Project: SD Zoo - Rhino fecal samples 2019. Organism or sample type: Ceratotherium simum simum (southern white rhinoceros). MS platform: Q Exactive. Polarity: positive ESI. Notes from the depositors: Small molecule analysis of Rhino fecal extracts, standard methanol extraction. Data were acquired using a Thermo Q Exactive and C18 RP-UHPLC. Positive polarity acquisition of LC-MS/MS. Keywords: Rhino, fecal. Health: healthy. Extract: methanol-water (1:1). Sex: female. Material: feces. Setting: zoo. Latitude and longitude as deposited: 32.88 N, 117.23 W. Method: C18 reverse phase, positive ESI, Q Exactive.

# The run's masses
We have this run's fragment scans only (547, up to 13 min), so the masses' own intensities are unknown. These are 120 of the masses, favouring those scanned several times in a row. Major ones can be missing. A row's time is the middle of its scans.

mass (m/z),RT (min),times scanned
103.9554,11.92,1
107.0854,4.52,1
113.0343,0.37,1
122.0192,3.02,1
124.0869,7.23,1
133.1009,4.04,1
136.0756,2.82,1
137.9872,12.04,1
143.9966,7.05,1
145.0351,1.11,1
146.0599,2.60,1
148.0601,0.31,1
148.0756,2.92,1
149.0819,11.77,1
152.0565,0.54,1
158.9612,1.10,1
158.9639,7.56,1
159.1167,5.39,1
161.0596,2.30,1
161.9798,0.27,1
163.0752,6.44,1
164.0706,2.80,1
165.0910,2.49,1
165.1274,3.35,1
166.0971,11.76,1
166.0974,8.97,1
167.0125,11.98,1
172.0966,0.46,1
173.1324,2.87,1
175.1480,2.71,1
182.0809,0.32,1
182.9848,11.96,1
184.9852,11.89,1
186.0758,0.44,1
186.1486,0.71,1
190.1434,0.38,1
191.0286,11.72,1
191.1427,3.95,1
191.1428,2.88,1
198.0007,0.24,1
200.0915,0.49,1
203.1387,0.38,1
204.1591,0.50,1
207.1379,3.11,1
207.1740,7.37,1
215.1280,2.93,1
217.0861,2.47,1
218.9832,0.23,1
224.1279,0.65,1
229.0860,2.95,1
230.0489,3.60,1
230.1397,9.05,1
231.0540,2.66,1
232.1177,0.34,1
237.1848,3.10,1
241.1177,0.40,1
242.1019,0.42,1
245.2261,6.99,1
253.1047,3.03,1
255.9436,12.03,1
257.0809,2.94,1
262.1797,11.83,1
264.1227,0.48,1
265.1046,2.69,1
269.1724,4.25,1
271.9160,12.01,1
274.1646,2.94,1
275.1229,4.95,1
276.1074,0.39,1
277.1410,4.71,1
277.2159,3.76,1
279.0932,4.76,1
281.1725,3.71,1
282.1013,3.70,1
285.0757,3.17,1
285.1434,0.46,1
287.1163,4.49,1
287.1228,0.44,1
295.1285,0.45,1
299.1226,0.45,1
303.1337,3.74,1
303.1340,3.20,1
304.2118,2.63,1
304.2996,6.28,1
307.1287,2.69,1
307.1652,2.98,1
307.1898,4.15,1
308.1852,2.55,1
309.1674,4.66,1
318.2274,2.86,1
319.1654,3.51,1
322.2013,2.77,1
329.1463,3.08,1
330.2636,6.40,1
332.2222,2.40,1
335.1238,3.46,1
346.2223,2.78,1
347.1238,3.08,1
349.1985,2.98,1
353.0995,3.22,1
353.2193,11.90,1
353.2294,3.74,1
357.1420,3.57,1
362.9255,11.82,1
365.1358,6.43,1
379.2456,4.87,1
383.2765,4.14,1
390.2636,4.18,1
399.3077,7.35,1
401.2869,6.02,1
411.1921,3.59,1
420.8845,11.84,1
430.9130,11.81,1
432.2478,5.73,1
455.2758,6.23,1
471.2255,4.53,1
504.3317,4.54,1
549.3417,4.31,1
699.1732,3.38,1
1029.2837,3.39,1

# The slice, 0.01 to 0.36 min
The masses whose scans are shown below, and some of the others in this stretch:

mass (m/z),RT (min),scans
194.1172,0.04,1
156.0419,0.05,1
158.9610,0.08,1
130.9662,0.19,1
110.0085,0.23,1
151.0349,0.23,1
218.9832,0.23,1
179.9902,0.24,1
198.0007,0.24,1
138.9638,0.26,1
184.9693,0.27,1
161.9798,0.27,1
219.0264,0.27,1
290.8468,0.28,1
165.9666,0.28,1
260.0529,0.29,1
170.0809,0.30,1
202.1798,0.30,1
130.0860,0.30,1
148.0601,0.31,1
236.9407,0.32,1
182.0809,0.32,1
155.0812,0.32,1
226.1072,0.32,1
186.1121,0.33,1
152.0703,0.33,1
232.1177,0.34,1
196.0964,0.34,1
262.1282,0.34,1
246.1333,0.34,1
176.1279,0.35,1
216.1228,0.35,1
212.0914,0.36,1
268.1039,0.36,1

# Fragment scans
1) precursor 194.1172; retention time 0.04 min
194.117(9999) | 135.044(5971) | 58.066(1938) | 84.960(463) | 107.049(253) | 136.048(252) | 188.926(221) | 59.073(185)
[M]+ of C11H16NO2; best candidate, uncertain: (4-carboxyphenyl)methyl-trimethylazanium, C[N+](C)(C)Cc1ccc(C(=O)O)cc1.
Ranked candidates for C11H16NO2 [M]+:
- (4-carboxyphenyl)methyl-trimethylazanium, C[N+](C)(C)Cc1ccc(C(=O)O)cc1: 0.57
- (3-carboxyphenyl)methyl-trimethylazanium, C[N+](C)(C)Cc1cccc(C(=O)O)c1: 0.06
- not listed: 0.37
Fragment ions:
- 58.066 C3H8N+
- 107.049 C7H7O+ (loss of C4H9NO)
- 135.044 C8H7O2+ (loss of C3H9N)
- 194.117 precursor

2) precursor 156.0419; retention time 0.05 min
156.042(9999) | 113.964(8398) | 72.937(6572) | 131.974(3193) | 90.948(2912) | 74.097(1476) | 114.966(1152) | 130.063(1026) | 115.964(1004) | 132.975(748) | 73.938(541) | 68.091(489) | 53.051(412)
Likely inorganic or metal-containing ion. A better scan would help confirm this.

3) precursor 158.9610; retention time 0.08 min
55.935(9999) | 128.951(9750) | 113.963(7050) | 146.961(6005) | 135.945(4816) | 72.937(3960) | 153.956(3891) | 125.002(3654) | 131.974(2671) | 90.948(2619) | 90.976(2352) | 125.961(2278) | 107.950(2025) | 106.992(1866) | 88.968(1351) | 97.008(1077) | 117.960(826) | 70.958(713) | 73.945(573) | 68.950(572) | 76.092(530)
Likely inorganic or metal-containing ion.

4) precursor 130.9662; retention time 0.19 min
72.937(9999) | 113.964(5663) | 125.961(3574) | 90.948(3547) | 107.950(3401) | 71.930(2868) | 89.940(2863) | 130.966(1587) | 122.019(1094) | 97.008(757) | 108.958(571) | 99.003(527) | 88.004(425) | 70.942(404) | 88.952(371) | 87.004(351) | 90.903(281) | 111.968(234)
Likely inorganic or metal-containing ion.

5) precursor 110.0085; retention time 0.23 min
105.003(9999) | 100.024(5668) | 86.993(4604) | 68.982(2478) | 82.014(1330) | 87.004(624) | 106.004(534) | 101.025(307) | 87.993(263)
Probably not a sample metabolite as such: magnesium adduct ion, MgC3H4NO2+.

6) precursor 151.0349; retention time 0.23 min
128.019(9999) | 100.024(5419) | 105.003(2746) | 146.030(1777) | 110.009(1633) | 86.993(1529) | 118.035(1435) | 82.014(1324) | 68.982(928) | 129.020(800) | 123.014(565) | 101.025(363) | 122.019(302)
Probably not a sample metabolite as such: magnesium adduct ion, MgC5H7N2O2+.

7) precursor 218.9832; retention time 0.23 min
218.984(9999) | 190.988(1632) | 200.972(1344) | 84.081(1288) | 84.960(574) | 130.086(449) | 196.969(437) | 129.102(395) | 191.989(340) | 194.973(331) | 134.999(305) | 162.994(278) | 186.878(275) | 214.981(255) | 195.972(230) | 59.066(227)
Tentative composition C7H4N2NaO3S+. This spectrum alone may not be enough to confirm it.

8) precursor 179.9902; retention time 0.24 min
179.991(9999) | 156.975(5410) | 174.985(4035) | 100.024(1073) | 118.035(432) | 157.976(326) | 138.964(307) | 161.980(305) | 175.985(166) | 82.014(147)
Likely inorganic or metal-containing ion.

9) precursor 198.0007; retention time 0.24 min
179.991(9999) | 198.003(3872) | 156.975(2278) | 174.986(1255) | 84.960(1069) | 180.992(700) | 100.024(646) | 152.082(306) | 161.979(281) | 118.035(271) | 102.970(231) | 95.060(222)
Likely inorganic or metal-containing ion. A better scan would help confirm this.

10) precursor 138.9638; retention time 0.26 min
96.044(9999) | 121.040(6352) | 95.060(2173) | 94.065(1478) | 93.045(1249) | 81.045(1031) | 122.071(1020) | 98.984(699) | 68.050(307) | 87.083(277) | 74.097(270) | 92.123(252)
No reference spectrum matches. No formula scored well.

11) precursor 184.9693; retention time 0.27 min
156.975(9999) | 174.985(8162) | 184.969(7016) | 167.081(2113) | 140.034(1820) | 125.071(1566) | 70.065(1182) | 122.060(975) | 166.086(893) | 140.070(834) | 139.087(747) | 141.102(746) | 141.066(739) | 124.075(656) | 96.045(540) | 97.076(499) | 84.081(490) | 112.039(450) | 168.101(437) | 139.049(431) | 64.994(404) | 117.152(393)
Likely inorganic or metal-containing ion. A better scan would help confirm this.

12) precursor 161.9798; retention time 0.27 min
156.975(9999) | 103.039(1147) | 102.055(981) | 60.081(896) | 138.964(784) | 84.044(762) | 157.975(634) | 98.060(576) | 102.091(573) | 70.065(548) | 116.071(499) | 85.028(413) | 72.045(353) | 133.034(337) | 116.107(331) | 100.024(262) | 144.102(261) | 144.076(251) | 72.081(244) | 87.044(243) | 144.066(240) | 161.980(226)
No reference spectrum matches. No formula scored well.

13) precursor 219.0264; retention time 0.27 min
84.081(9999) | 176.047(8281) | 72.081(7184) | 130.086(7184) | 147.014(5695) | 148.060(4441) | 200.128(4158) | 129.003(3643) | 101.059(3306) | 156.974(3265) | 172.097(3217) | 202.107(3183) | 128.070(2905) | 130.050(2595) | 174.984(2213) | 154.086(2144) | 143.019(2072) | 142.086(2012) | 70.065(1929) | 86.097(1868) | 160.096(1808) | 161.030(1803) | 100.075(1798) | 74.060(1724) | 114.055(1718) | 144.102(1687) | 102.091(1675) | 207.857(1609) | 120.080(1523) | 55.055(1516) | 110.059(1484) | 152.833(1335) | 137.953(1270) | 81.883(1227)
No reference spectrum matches. No formula scored well. By mass alone: 130.050 C5H8NO3+, 114.055 C5H8NO2+, 74.060 C3H8NO+, 70.065 C4H8N+.

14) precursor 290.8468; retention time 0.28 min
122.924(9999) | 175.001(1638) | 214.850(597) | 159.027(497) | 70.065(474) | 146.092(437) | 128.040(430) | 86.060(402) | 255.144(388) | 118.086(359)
Likely inorganic or metal-containing ion. A better scan would help confirm this.

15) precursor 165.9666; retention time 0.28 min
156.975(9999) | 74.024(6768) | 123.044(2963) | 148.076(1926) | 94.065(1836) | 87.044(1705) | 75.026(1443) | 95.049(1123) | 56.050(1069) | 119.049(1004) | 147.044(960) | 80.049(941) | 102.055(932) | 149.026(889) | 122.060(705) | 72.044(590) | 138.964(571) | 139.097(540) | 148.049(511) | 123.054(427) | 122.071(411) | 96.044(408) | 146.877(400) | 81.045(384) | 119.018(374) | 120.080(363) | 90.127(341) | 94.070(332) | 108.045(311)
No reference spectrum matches. No formula scored well.

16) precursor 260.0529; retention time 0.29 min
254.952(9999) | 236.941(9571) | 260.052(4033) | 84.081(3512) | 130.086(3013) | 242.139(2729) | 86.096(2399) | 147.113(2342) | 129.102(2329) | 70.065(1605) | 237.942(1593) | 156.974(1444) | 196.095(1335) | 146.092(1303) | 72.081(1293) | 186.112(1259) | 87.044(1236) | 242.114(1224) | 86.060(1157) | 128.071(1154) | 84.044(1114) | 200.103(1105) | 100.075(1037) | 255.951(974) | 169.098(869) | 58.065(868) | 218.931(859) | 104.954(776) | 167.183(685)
Tentative composition C8H15KNO6+. Another ion of the same compound would help confirm this.

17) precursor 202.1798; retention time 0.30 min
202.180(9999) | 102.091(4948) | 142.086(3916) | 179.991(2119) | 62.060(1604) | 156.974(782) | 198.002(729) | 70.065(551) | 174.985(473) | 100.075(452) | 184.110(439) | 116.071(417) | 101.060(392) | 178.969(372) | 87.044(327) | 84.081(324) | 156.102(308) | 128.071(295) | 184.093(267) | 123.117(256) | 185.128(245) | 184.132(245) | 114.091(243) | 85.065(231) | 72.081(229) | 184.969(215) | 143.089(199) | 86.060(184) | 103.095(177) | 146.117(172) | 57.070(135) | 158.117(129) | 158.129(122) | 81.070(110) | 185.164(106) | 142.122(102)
[M+H]+ of C11H23NO2; probably 4-Hydroxy-1-(2-hydroxyethyl)-2,2,6,6-tetramethylpiperidine, CC1(C)CC(O)CC(C)(C)N1CCO or a near isomer.

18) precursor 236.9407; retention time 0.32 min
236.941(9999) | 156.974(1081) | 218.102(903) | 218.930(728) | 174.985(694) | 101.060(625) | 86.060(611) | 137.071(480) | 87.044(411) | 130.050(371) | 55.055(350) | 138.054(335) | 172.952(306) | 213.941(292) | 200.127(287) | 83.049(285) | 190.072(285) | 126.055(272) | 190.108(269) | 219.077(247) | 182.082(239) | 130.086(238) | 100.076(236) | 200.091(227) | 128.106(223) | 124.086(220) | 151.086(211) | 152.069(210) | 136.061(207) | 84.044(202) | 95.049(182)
Likely inorganic or metal-containing ion. A better scan would help confirm this.

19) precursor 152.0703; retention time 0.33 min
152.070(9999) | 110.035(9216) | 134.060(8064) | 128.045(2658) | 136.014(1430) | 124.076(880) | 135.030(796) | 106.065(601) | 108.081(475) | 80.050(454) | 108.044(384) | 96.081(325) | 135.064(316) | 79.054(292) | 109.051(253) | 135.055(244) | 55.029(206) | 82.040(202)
The ion is C8H10NO2+.

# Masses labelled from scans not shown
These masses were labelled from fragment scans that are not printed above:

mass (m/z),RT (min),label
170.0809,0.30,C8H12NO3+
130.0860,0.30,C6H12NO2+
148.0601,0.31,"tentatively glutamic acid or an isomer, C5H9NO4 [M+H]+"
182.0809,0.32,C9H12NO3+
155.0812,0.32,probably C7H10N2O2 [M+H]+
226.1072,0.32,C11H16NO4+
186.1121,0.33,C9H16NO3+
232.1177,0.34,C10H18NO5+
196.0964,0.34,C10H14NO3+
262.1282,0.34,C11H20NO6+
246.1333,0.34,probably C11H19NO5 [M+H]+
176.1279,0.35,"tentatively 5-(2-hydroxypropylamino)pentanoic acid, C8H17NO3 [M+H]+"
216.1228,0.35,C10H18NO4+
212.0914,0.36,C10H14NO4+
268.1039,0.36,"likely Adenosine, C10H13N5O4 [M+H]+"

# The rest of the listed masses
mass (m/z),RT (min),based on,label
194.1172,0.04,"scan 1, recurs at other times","tentatively (4-carboxyphenyl)methyl-trimethylazanium, C11H16NO2 [M]+, usually a lab contaminant (perhaps background, or a peak's tail)"
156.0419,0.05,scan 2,probably an inorganic or metal-containing ion
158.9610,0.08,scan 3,probably an inorganic or metal-containing ion
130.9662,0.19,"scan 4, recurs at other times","probably an inorganic or metal-containing ion (perhaps background, or a peak's tail)"
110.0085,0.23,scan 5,probably a magnesium adduct ion
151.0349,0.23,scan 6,probably a magnesium adduct ion
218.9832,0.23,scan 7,tentatively C7H4N2NaO3S+
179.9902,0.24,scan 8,probably an inorganic or metal-containing ion
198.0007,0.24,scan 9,probably an inorganic or metal-containing ion
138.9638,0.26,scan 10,unknown
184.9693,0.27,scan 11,probably an inorganic or metal-containing ion
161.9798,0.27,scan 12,unknown
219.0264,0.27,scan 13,unknown
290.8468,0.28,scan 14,probably an inorganic or metal-containing ion
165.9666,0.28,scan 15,unknown
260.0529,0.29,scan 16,tentatively C8H15KNO6+
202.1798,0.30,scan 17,"likely 4-Hydroxy-1-(2-hydroxyethyl)-2,2,6,6-tetramethylpiperidine or an isomer, C11H23NO2 [M+H]+, usually a lab contaminant"
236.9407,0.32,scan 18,probably an inorganic or metal-containing ion
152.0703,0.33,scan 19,probably C8H10NO2+